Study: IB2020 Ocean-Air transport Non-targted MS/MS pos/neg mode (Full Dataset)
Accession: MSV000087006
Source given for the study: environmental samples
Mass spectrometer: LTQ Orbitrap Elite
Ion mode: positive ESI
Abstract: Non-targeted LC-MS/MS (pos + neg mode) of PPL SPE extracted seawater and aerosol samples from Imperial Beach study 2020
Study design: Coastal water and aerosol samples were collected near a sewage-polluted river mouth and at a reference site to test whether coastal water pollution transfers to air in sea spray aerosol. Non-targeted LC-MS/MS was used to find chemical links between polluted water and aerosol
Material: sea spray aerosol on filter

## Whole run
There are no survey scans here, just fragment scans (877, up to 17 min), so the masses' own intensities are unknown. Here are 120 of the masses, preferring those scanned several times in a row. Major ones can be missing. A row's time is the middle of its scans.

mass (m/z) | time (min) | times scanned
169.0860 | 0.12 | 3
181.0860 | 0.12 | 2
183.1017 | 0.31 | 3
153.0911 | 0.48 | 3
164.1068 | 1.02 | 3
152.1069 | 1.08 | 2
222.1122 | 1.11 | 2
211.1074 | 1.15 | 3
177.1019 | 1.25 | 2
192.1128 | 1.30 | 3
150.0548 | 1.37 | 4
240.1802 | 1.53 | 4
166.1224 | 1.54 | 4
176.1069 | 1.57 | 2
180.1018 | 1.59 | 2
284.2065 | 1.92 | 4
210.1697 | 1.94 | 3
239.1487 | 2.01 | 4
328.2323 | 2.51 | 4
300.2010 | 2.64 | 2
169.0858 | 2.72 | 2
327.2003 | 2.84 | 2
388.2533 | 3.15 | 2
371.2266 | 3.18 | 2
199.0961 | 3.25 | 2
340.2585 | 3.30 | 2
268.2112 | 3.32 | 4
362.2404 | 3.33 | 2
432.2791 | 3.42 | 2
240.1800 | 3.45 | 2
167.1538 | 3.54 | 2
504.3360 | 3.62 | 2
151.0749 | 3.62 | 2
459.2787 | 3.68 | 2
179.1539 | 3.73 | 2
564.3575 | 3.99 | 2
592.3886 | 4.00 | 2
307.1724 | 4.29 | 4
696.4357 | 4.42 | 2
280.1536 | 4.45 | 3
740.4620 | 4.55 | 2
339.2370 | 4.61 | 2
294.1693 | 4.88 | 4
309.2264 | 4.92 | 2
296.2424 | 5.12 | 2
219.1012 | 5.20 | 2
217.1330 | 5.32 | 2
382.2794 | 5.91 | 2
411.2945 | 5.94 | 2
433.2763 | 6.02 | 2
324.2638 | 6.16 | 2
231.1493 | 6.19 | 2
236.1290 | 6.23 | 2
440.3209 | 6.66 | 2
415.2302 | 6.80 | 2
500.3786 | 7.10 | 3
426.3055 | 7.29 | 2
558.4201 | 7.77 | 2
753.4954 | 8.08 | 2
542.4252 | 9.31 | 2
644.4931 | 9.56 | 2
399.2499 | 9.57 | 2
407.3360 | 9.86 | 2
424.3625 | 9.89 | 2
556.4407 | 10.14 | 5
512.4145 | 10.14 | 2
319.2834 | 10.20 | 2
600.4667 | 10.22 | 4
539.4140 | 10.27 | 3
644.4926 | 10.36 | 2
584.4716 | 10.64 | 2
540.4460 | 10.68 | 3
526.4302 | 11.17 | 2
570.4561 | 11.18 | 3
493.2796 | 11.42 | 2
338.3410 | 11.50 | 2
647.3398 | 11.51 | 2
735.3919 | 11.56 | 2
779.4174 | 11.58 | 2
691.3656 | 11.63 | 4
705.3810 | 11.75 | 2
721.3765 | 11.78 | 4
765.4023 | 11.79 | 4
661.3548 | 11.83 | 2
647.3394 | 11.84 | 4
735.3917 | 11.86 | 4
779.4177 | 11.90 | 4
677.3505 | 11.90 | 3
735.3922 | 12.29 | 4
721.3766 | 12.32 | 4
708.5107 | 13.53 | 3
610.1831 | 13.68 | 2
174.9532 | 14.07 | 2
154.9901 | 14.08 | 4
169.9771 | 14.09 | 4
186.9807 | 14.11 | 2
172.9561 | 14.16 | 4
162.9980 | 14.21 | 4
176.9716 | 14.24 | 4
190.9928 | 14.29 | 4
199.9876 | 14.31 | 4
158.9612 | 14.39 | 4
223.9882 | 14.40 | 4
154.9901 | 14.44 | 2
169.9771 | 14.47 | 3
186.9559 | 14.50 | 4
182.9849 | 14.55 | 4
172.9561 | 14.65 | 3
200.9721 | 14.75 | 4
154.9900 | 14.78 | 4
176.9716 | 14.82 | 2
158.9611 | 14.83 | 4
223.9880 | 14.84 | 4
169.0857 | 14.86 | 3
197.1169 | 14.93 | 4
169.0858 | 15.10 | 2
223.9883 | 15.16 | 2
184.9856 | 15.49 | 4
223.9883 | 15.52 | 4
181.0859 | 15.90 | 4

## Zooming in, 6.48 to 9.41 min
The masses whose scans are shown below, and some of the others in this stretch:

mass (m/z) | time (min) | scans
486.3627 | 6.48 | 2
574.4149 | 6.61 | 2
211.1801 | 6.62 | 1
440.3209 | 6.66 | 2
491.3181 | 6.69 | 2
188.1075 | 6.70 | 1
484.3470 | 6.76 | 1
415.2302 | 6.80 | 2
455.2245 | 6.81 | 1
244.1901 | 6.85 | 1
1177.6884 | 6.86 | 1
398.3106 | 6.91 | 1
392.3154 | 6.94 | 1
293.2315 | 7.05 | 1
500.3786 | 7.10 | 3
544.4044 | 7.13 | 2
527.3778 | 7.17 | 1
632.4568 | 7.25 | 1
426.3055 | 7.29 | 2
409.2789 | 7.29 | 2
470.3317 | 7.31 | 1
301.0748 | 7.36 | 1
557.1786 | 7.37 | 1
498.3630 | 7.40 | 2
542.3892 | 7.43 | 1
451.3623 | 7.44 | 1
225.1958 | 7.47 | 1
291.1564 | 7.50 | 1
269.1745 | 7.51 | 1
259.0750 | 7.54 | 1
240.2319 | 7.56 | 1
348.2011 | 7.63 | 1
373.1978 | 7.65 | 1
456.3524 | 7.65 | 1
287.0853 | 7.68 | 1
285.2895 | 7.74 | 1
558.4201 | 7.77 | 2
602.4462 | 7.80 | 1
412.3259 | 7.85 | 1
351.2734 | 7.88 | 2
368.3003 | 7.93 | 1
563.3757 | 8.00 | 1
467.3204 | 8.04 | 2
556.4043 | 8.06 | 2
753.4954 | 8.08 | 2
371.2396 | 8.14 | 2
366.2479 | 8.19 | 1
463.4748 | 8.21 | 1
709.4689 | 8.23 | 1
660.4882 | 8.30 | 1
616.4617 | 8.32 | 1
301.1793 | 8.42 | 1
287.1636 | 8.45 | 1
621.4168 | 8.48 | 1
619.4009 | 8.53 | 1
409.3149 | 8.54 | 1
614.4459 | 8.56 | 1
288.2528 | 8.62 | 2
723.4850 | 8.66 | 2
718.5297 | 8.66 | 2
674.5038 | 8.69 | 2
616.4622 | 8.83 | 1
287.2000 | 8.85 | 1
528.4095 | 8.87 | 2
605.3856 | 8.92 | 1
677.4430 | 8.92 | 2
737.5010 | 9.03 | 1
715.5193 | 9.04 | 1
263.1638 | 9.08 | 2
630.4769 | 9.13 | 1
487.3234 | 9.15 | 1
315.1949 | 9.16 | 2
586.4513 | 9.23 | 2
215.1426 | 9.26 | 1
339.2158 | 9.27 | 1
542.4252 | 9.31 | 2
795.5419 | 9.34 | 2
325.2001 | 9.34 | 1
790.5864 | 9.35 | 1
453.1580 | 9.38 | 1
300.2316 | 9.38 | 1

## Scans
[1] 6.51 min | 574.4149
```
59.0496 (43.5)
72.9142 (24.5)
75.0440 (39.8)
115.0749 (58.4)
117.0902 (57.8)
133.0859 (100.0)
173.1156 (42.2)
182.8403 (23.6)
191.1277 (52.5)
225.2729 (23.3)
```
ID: C27H60NO11+; most likely C27H56O11 as [M+NH4]+. No structure assigned. This scan alone may not settle the call.
Chance of each structure for C27H56O11 [M+NH4]+: CCCCCCCOCCOCCOCCOCCOCCOCCOCCOCCOCCOCCO (0.13) | CCCCCCOCCOCCOCCOCCOCCOCCOCCOCCOCCOCCOC (0.03) | other (0.84)
Fragment ions: 59.0496 C3H7O+ | 75.0440 C3H7O2+ | 115.0749 C6H11O2+ | 117.0902 C6H13O2+ | 133.0859 C6H13O3+ | 191.1277 C9H19O4+

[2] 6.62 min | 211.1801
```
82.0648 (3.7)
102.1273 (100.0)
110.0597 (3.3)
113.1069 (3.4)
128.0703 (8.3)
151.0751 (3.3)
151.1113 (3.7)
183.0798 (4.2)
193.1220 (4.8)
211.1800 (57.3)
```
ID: C12H23N2O+; most likely C12H22N2O as [M+H]+. No structure assigned.
Chance of each structure for C12H22N2O [M+H]+: CCCCCCNC(=O)CCCCC#N (in silico) (0.20) | other (0.80)
Fragment ions: 102.1273 C6H16N+ | 211.1800 C12H23N2O+ precursor

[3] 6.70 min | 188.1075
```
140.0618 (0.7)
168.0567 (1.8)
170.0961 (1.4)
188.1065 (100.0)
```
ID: Tentative composition C12H14NO+.
Fragment ions: 140.0618 C11H8+• | 170.0961 C12H12N+ loss of H2O | 188.1065 C12H14NO+ precursor

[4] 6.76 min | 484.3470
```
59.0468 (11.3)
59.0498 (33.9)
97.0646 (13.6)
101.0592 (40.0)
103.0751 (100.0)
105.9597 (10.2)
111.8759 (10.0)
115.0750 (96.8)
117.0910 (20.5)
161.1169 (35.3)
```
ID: C23H50NO9+; most likely C23H46O9 as [M+NH4]+. No structure assigned.
Fragment ions: 59.0498 C3H7O+ | 97.0646 C6H9O+ | 101.0592 C5H9O2+ | 103.0751 C5H11O2+ | 115.0750 C6H11O2+ | 117.0910 C6H13O2+ | 161.1169 C8H17O3+

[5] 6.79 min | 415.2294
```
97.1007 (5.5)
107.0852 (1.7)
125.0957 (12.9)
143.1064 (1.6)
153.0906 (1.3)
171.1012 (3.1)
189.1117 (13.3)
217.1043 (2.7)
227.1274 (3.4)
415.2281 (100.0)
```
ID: Candidate ion formulas, none certain: C19H36NaO8+, score 0.54. Top candidate: [M+Na]+ of C19H36O8. Assuming C19H36NaO8+: peaks explained: 227.1274 C12H19O4+, 217.1043 C8H18NaO5+, 189.1117 C9H17O4+, 171.1012 C9H15O3+, 153.0906 C9H13O2+, 143.1064 C8H15O2+, 125.0957 C8H13O+, 107.0852 C8H11+, 97.1007 C7H13+.

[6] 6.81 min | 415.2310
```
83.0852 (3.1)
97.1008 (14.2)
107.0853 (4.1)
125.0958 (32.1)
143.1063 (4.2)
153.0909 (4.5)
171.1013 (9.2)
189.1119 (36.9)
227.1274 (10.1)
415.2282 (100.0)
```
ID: Candidate ion formulas, none certain: C21H35O8+, score 0.87. Top candidate: [M+H]+ of C21H34O8. Assuming C21H35O8+: peaks explained: 227.1274 C12H19O4+, 189.1119 C9H17O4+, 171.1013 C9H15O3+, 153.0909 C9H13O2+, 143.1063 C8H15O2+, 125.0958 C8H13O+, 107.0853 C8H11+, 97.1008 C7H13+, 83.0852 C6H11+.

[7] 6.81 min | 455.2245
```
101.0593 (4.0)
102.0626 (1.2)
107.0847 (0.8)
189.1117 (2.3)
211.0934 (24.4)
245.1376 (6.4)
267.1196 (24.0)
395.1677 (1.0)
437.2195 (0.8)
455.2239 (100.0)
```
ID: Tentative composition C21H36NaO9+.
Fragment ions: 101.0593 C5H9O2+ | 189.1117 C9H17O4+ | 211.0934 C9H16NaO4+ | 245.1376 C12H21O5+ | 267.1196 C12H20NaO5+ | 395.1677 C18H28NaO8+ loss of C3H8O | 455.2239 C21H36NaO9+ precursor

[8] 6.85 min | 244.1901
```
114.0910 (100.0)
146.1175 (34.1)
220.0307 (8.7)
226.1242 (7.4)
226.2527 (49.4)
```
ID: C13H26NO3+; most likely C13H25NO3 as [M+H]+. No structure assigned.
Chance of each structure for C13H25NO3 [M+H]+: methyl 6-(hexanoylamino)hexanoate, CCCCCC(=O)NCCCCCC(=O)OC (0.43) | methyl 6-(4-methylpentanoylamino)hexanoate, COC(=O)CCCCCNC(=O)CCC(C)C (0.25) | methyl 6-(3-methylpentanoylamino)hexanoate, CCC(C)CC(=O)NCCCCCC(=O)OC (0.04) | methyl 6-(2,3-dimethylbutanoylamino)hexanoate, COC(=O)CCCCCNC(=O)C(C)C(C)C (0.03) | other (0.25)
Fragment ions: 114.0910 C6H12NO+ | 146.1175 C7H16NO2+ loss of C6H10O

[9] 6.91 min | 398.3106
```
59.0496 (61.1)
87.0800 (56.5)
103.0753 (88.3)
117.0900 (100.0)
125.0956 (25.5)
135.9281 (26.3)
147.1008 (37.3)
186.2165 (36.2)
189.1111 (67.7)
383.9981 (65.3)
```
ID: C19H44NO7+; most likely C19H40O7 as [M+NH4]+. No structure assigned. This scan alone may not settle the call.
Fragment ions: 59.0496 C3H7O+ | 87.0800 C5H11O+ | 103.0753 C5H11O2+ | 117.0900 C6H13O2+ | 125.0956 C8H13O+ | 147.1008 C7H15O3+ | 189.1111 C9H17O4+

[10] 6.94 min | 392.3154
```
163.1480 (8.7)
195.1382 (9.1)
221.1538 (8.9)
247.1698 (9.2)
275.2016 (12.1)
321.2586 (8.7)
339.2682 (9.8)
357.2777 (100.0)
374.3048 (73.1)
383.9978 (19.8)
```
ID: C24H42NO3+; most likely C24H41NO3 as [M+H]+. No structure assigned.
Chance of each structure for C24H41NO3 [M+H]+: CC(CCC(=O)O)C1CCC2C3CCC4CC(N)CCC4(C)C3CC(O)C12C (0.18) | CC(CCC(=O)O)C1CCC2C3C(O)CC4CC(N)CCC4(C)C3CCC12C (0.11) | CC(CCC(=O)O)C1C(N)CC2C3CCC4CCCCC4(C)C3CC(O)C21C (0.04) | CC(CCC(=O)O)C1CCC2C3CCC4CC(O)CCC4(C)C3CC(N)C12C (0.03) | other (0.64)
Fragment ions: 163.1480 C12H19+ | 195.1382 C12H19O2+ | 221.1538 C14H21O2+ | 339.2682 C24H35O+ loss of 2 H2O + NH3 | 357.2777 C24H37O2+ loss of H2O + NH3 | 374.3048 C24H40NO2+ loss of H2O

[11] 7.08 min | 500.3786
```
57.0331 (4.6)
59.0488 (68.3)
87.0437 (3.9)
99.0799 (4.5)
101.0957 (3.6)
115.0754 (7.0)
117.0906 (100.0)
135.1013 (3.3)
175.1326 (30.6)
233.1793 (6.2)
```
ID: [M+NH4]+ of C24H50O9, probably PPG (8), CC(O)COC(C)COC(C)COC(C)COC(C)COC(C)COC(C)COC(C)CO.
Chance of each structure for C24H50O9 [M+NH4]+: PPG (8), CC(O)COC(C)COC(C)COC(C)COC(C)COC(C)COC(C)COC(C)CO (0.71) | CC(O)COC(C)COC(C)COC(C)COCC(C)OCC(C)OCC(C)OCC(C)O (0.06) | other (0.23)
Fragment ions: 57.0331 C3H5O+ | 59.0488 C3H7O+ | 99.0799 C6H11O+ | 115.0754 C6H11O2+ | 117.0906 C6H13O2+ | 175.1326 C9H19O3+

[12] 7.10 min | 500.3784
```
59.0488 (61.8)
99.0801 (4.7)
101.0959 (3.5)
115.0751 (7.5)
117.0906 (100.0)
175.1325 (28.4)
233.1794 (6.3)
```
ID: [M+NH4]+ of C24H50O9, probably PPG (8), CC(O)COC(C)COC(C)COC(C)COC(C)COC(C)COC(C)COC(C)CO.
Chance of each structure for C24H50O9 [M+NH4]+: PPG (8), CC(O)COC(C)COC(C)COC(C)COC(C)COC(C)COC(C)COC(C)CO (0.72) | CC(O)COC(C)COC(C)COC(C)COCC(C)OCC(C)OCC(C)OCC(C)O (0.06) | other (0.22)
Fragment ions: 59.0488 C3H7O+ | 99.0801 C6H11O+ | 115.0751 C6H11O2+ | 117.0906 C6H13O2+ | 175.1325 C9H19O3+

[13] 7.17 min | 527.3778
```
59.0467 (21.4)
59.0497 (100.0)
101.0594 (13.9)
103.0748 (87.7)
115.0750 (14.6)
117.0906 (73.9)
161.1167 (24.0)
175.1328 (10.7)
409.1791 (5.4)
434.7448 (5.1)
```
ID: C26H55O10+; most likely C26H54O10 as [M+H]+. No structure assigned.
Chance of each structure for C26H54O10 [M+H]+: CCOCC(O)COC(C)COC(C)COC(C)COC(C)COC(C)COC(C)COC(C)CO (0.15) | CC(O)COC(C)COC(C)COC(C)COC(C)COC(C)COC(C)COC(C)COCCO (in silico) (0.09) | CC(CO)OCC(C)OCC(C)OCC(C)OCC(C)OCC(C)OCC(C)OCC(C)OCCO (in silico) (0.05) | other (0.71)
Fragment ions: 59.0497 C3H7O+ | 101.0594 C5H9O2+ | 103.0748 C5H11O2+ | 115.0750 C6H11O2+ | 117.0906 C6H13O2+ | 161.1167 C8H17O3+ | 175.1328 C9H19O3+

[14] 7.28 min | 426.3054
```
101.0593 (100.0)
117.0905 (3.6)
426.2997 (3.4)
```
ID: Tentative composition C20H44NO8+. This ion alone may not settle the call.
Fragment ions: 101.0593 C5H9O2+ | 426.2997 C20H44NO8+ precursor

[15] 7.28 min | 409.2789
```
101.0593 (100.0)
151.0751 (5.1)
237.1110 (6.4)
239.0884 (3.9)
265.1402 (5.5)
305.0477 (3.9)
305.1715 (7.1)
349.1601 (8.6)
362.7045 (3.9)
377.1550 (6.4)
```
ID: The ion is C20H41O8+. This scan alone may not settle the call.
Chance of each structure for C20H40O8 [M+H]+: CC(=O)OCC(C)OCC(C)OCC(C)OCC(C)OCC(C)OCC(C)O (in silico) (0.09) | CC(=O)OC(C)COC(C)COC(C)COC(C)COC(C)COC(C)CO (in silico) (0.06) | other (0.85)
Fragment ions: 101.0593 C5H9O2+ | 151.0751 C9H11O2+

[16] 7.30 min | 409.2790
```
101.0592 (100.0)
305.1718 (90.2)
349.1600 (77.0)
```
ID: The ion is C20H41O8+. This scan alone may not settle the call.

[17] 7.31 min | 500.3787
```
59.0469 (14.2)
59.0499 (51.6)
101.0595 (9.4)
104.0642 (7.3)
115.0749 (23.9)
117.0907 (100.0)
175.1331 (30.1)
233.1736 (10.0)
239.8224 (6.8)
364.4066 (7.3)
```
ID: Likely PPG (8), CC(O)COC(C)COC(C)COC(C)COC(C)COC(C)COC(C)COC(C)CO or a close isomer (C24H50O9, [M+NH4]+). This scan alone may not settle the call.
Chance of each structure for C24H50O9 [M+NH4]+: PPG (8), CC(O)COC(C)COC(C)COC(C)COC(C)COC(C)COC(C)COC(C)CO (0.38) | other (0.62)
Fragment ions: 59.0499 C3H7O+ | 101.0595 C5H9O2+ | 115.0749 C6H11O2+ | 117.0907 C6H13O2+ | 175.1331 C9H19O3+ | 233.1736 C12H25O4+

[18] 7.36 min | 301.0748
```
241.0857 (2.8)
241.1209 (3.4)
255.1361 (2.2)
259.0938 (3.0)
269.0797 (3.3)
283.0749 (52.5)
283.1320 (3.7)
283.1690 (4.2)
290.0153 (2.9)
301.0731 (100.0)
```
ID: Likely calcium adduct ion: CaC12H20NO3Cl+.

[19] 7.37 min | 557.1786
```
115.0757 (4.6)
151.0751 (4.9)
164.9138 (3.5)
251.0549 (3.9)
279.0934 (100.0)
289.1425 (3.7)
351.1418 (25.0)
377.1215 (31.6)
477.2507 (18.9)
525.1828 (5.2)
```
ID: The ion at 279.0934 would be the monomer if this is a proton-bound dimer. Candidate ion formulas, none certain: C24H33N2O11S+, score 0.15.

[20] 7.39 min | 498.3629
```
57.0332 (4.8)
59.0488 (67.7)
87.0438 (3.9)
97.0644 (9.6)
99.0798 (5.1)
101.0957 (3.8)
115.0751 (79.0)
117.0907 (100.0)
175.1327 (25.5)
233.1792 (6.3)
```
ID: C24H52NO9+; most likely C24H48O9 as [M+NH4]+. No structure assigned. Likely class: Organooxygen compounds.
Fragment ions: 57.0332 C3H5O+ | 59.0488 C3H7O+ | 97.0644 C6H9O+ | 99.0798 C6H11O+ | 115.0751 C6H11O2+ | 117.0907 C6H13O2+ | 175.1327 C9H19O3+

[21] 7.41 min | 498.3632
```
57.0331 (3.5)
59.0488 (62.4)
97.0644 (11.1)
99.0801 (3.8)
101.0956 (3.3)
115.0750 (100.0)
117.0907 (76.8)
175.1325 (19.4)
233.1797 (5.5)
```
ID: C24H52NO9+; most likely C24H48O9 as [M+NH4]+. No structure assigned.
Fragment ions: 59.0488 C3H7O+ | 97.0644 C6H9O+ | 115.0750 C6H11O2+ | 117.0907 C6H13O2+ | 175.1325 C9H19O3+

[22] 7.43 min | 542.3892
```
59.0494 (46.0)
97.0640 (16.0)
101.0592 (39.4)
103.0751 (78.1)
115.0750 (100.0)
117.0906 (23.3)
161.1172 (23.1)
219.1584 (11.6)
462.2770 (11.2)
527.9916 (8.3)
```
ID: Tentative composition C26H56NO10+.
Fragment ions: 59.0494 C3H7O+ | 97.0640 C6H9O+ | 101.0592 C5H9O2+ | 103.0751 C5H11O2+ | 115.0750 C6H11O2+ | 117.0906 C6H13O2+ | 161.1172 C8H17O3+ | 219.1584 C11H23O4+

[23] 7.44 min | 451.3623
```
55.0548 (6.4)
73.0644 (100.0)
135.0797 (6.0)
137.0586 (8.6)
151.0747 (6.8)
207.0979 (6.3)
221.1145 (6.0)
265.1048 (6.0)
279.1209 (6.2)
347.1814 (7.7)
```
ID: The ion is C24H51O7+. This scan alone may not settle the call.
Fragment ions: 55.0548 C4H7+ | 73.0644 C4H9O+ | 135.0797 C9H11O+ | 137.0586 C8H9O2+ | 151.0747 C9H11O2+

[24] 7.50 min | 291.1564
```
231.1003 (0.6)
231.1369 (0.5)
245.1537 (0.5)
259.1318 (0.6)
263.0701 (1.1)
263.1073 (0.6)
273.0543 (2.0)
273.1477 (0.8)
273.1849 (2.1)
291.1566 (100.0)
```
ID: Tentative composition C15H24NaO4+. This ion alone may not settle the call.

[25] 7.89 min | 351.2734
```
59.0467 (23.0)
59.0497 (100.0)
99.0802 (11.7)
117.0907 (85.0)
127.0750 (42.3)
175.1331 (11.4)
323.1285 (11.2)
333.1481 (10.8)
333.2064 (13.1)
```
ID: C18H39O6+; most likely C18H38O6 as [M+H]+. No structure assigned.
Chance of each structure for C18H38O6 [M+H]+: CCCOCC(C)OCC(C)OCC(C)OCC(C)OCC(C)O (0.09) | CC(O)COC(C)COC(C)COC(C)COC(C)COC(C)C (in silico) (0.07) | CC(C)OC(C)COC(C)COC(C)COC(C)COC(C)CO (0.06) | CCCOC(C)COC(C)COC(C)COC(C)COC(C)CO (0.05) | other (0.73)
Fragment ions: 59.0497 C3H7O+ | 99.0802 C6H11O+ | 117.0907 C6H13O2+ | 127.0750 C7H11O2+ | 175.1331 C9H19O3+

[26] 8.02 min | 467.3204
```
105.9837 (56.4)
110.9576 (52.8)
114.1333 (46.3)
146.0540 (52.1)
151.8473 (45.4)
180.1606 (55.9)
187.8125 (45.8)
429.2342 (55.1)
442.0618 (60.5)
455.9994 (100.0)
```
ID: The ion is C23H47O9+. This scan alone may not settle the call.

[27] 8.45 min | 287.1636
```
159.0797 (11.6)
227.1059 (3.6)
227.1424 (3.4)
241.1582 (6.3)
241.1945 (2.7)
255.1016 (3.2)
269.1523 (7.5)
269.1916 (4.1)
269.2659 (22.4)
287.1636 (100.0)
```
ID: C18H23O3+; most likely C18H22O3 as [M+H]+. No structure assigned.

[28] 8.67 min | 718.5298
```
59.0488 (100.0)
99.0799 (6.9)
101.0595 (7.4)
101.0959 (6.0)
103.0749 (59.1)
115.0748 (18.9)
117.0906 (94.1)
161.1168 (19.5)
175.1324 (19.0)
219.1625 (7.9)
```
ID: C35H76NO13+; most likely C35H72O13 as [M+NH4]+. No structure assigned. Likely class: Organooxygen compounds.
Fragment ions: 59.0488 C3H7O+ | 99.0799 C6H11O+ | 101.0595 C5H9O2+ | 101.0959 C6H13O+ | 103.0749 C5H11O2+ | 115.0748 C6H11O2+ | 117.0906 C6H13O2+ | 161.1168 C8H17O3+ | 175.1324 C9H19O3+

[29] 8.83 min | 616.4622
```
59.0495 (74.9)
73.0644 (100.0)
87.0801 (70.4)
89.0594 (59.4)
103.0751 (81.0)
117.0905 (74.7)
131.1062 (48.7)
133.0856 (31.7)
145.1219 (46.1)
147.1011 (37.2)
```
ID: C30H66NO11+; most likely C30H62O11 as [M+NH4]+. No structure assigned.
Chance of each structure for C30H62O11 [M+NH4]+: CCCCCCCCCCOCCOCCOCCOCCOCCOCCOCCOCCOCCOCCO (0.21) | other (0.79)
Fragment ions: 59.0495 C3H7O+ | 73.0644 C4H9O+ | 87.0801 C5H11O+ | 89.0594 C4H9O2+ | 103.0751 C5H11O2+ | 117.0905 C6H13O2+ | 131.1062 C7H15O2+ | 133.0856 C6H13O3+ | 145.1219 C8H17O2+ | 147.1011 C7H15O3+

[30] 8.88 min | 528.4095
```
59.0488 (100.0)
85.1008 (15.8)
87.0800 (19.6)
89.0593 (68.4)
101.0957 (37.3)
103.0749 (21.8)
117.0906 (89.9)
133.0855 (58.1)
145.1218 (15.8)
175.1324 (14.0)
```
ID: Tentative composition C26H58NO9+.
Chance of each structure for C26H54O9 [M+NH4]+: CCCCCCCCCCOCCOCCOCCOCCOCCOCCOCCOCCO (0.19) | other (0.81)
Fragment ions: 59.0488 C3H7O+ | 85.1008 C6H13+ | 87.0800 C5H11O+ | 89.0593 C4H9O2+ | 101.0957 C6H13O+ | 103.0749 C5H11O2+ | 117.0906 C6H13O2+ | 133.0855 C6H13O3+ | 145.1218 C8H17O2+ | 175.1324 C9H19O3+

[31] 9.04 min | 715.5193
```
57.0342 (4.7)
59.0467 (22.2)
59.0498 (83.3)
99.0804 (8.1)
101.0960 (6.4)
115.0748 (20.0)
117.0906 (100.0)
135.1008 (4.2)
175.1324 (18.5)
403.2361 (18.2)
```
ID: Tentatively PPG (12), CC(O)COC(C)COC(C)COC(C)COC(C)COC(C)COC(C)COC(C)COC(C)COC(C)COC(C)COC(C)CO (C36H74O13, [M+H]+).
Chance of each structure for C36H74O13 [M+H]+: PPG (12), CC(O)COC(C)COC(C)COC(C)COC(C)COC(C)COC(C)COC(C)COC(C)COC(C)COC(C)COC(C)CO (0.67) | other (0.33)
Fragment ions: 57.0342 C3H5O+ | 59.0498 C3H7O+ | 99.0804 C6H11O+ | 101.0960 C6H13O+ | 115.0748 C6H11O2+ | 117.0906 C6H13O2+ | 135.1008 C6H15O3+ | 175.1324 C9H19O3+

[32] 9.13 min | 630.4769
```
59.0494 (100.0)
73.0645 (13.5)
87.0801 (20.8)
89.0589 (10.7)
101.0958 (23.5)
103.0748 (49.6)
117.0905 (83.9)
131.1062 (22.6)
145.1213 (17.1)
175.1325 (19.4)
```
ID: Tentative composition C31H68NO11+. The call may need more than this one scan.
Fragment ions: 59.0494 C3H7O+ | 73.0645 C4H9O+ | 87.0801 C5H11O+ | 89.0589 C4H9O2+ | 101.0958 C6H13O+ | 103.0748 C5H11O2+ | 117.0905 C6H13O2+ | 131.1062 C7H15O2+ | 145.1213 C8H17O2+ | 175.1325 C9H19O3+

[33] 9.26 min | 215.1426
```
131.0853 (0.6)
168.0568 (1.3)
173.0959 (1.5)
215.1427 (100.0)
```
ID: Tentative composition C15H19O+.
Fragment ions: 131.0853 C10H11+ loss of C5H8O | 173.0959 C12H13O+ loss of C3H6 | 215.1427 C15H19O+ precursor

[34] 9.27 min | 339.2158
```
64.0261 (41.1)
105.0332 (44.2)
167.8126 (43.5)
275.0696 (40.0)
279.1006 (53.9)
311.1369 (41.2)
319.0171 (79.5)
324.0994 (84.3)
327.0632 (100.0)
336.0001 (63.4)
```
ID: The ion is C19H31O5+. This scan alone may not settle the call.

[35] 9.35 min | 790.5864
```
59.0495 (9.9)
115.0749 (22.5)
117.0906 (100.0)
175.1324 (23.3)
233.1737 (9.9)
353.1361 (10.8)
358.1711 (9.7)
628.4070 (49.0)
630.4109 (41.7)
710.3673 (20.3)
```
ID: [M+NH4]+ of C39H80O14, probably CC(O)COC(C)COC(C)COC(C)COC(C)COC(C)COC(C)COC(C)COC(C)COC(C)COC(C)COC(C)COC(C)CO.
Chance of each structure for C39H80O14 [M+NH4]+: CC(O)COC(C)COC(C)COC(C)COC(C)COC(C)COC(C)COC(C)COC(C)COC(C)COC(C)COC(C)COC(C)CO (0.71) | other (0.29)
Fragment ions: 59.0495 C3H7O+ | 115.0749 C6H11O2+ | 117.0906 C6H13O2+ | 175.1324 C9H19O3+ | 233.1737 C12H25O4+

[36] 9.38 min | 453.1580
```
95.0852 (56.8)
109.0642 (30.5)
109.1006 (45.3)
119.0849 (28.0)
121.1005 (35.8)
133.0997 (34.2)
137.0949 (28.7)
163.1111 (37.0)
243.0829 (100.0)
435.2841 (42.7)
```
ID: Candidate ion formulas, none certain: C23H25N4O4S+, score 0.10. Low-mass fragments fit 163.1111 C11H15O+, 121.1005 C9H13+, 119.0849 C9H11+, 109.1006 C8H13+, 109.0642 C7H9O+, 95.0852 C7H11+.

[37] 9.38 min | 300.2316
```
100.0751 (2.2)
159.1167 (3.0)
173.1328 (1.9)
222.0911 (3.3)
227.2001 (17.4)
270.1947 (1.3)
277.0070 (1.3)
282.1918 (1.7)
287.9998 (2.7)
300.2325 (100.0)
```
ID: The ion is C20H30NO+. This scan alone may not settle the call.

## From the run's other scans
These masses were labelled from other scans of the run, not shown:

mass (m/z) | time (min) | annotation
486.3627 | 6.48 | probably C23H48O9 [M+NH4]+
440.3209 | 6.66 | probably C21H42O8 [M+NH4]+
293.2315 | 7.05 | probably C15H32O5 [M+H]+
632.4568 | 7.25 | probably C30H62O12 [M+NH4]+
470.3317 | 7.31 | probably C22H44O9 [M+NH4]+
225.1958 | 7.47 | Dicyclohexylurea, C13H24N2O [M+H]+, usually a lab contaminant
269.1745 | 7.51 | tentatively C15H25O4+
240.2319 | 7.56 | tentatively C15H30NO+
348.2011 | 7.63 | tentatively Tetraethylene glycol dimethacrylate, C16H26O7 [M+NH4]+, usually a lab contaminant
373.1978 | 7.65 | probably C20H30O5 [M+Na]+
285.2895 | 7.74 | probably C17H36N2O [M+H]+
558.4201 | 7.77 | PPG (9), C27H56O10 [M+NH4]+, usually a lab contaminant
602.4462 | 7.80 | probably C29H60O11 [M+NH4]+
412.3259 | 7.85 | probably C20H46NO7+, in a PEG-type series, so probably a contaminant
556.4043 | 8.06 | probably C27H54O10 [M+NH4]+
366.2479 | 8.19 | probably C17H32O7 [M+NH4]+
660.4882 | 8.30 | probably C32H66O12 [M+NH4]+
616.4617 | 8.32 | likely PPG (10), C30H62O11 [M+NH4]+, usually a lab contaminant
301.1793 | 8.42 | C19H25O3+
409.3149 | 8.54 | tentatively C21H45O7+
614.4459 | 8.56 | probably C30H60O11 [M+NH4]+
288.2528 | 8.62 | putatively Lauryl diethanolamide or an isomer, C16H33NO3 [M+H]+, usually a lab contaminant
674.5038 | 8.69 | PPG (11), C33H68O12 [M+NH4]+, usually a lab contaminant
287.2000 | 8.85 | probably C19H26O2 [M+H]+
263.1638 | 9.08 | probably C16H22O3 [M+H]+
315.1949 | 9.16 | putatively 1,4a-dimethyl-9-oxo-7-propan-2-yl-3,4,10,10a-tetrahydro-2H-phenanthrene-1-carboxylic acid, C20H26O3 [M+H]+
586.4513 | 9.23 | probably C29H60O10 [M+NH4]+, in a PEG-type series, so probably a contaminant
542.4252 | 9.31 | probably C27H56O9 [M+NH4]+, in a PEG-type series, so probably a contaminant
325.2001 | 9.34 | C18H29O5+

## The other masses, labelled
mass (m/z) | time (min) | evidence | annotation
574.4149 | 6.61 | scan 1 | probably C27H56O11 [M+NH4]+
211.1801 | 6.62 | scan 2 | probably C12H22N2O [M+H]+
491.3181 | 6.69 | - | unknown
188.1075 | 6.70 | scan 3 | tentatively C12H14NO+
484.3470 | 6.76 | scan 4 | probably C23H46O9 [M+NH4]+
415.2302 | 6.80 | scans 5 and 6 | unknown
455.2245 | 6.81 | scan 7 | tentatively C21H36NaO9+
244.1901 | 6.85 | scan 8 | probably C13H25NO3 [M+H]+
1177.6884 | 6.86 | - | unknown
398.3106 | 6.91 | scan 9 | probably C19H40O7 [M+NH4]+
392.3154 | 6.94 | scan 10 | probably C24H41NO3 [M+H]+
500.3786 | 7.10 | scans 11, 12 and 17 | likely PPG (8), C24H50O9 [M+NH4]+, usually a lab contaminant
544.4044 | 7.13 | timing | probably [M+NH4]+ of the molecule that gives 527.3778 (C26H54O10)
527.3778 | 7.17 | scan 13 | probably C26H54O10 [M+H]+
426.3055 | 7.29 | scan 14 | tentatively C20H44NO8+
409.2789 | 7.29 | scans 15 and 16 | probably C20H41O8+
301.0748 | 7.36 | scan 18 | probably a calcium adduct ion
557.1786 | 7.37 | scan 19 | unknown
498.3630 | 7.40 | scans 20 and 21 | probably C24H48O9 [M+NH4]+
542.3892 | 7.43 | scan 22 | tentatively C26H56NO10+
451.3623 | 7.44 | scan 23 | probably C24H51O7+
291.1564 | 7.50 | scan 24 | tentatively C15H24NaO4+
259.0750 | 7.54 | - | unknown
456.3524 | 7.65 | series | likely a PEG-type polymer or detergent, one of a series with steps of C2H4O
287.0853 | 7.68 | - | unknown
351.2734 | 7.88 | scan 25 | probably C18H38O6 [M+H]+
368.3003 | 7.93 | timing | probably [M+NH4]+ of the molecule that gives 351.2734 (C18H38O6)
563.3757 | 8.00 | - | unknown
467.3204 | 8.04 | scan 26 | probably C23H47O9+
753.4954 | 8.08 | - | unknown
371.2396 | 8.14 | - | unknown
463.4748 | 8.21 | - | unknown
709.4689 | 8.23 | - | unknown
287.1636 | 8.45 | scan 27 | probably C18H22O3 [M+H]+
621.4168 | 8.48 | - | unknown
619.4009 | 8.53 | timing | probably [M+Na]+ of the molecule that gives 614.4459 (C30H60O11)
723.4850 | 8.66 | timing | probably [M+Na]+ of the molecule that gives 718.5297 (C35H72O13), in a PEG-type series, so probably a contaminant
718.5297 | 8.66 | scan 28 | probably C35H72O13 [M+NH4]+, in a PEG-type series, so probably a contaminant
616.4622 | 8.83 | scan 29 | probably C30H62O11 [M+NH4]+
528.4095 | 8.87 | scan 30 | tentatively C26H58NO9+
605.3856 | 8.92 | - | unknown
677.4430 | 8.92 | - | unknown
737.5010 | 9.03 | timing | probably [M+Na]+ of the molecule that gives 715.5193 (tentatively PPG (12)), usually a lab contaminant
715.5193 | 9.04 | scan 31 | tentatively PPG (12), C36H74O13 [M+H]+, usually a lab contaminant
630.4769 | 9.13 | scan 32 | tentatively C31H68NO11+, in a PEG-type series, so probably a contaminant
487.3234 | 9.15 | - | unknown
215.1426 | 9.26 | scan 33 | tentatively C15H19O+
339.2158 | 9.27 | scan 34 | probably C19H31O5+
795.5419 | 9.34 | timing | probably [M+Na]+ of the molecule that gives 790.5864 (C39H80O14), usually a lab contaminant
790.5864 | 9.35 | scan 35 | likely CC(O)COC(C)COC(C)COC(C)COC(C)COC(C)COC(C)COC(C)COC(C)COC(C)COC(C)COC(C)COC(C)CO, C39H80O14 [M+NH4]+, usually a lab contaminant
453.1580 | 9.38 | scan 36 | unknown
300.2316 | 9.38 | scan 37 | probably C20H30NO+

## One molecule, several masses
- At 7.17 min, 2 masses probably come from one molecule, C26H54O10: 527.3778 [M+H]+ and 544.4044 [M+NH4]+.
- At 7.88 min, 2 masses probably come from one molecule, C18H38O6: 351.2734 [M+H]+ and 368.3003 [M+NH4]+.
- At 8.56 min, 2 masses probably come from one molecule, C30H60O11: 614.4459 [M+NH4]+ and 619.4009 [M+Na]+.
- At 8.66 min, 2 masses probably come from one molecule, C35H72O13, in a PEG-type series, so probably a contaminant: 718.5297 [M+NH4]+ and 723.4850 [M+Na]+.
- At 9.04 min, 2 masses probably come from one molecule, tentatively PPG (12) (C36H74O13), usually a lab contaminant: 715.5193 [M+H]+ and 737.5010 [M+Na]+.
- At 9.35 min, 2 masses probably come from one molecule, likely CC(O)COC(C)COC(C)COC(C)COC(C)COC(C)COC(C)COC(C)COC(C)COC(C)COC(C)COC(C)COC(C)CO (C39H80O14), usually a lab contaminant: 790.5864 [M+NH4]+ and 795.5419 [M+Na]+.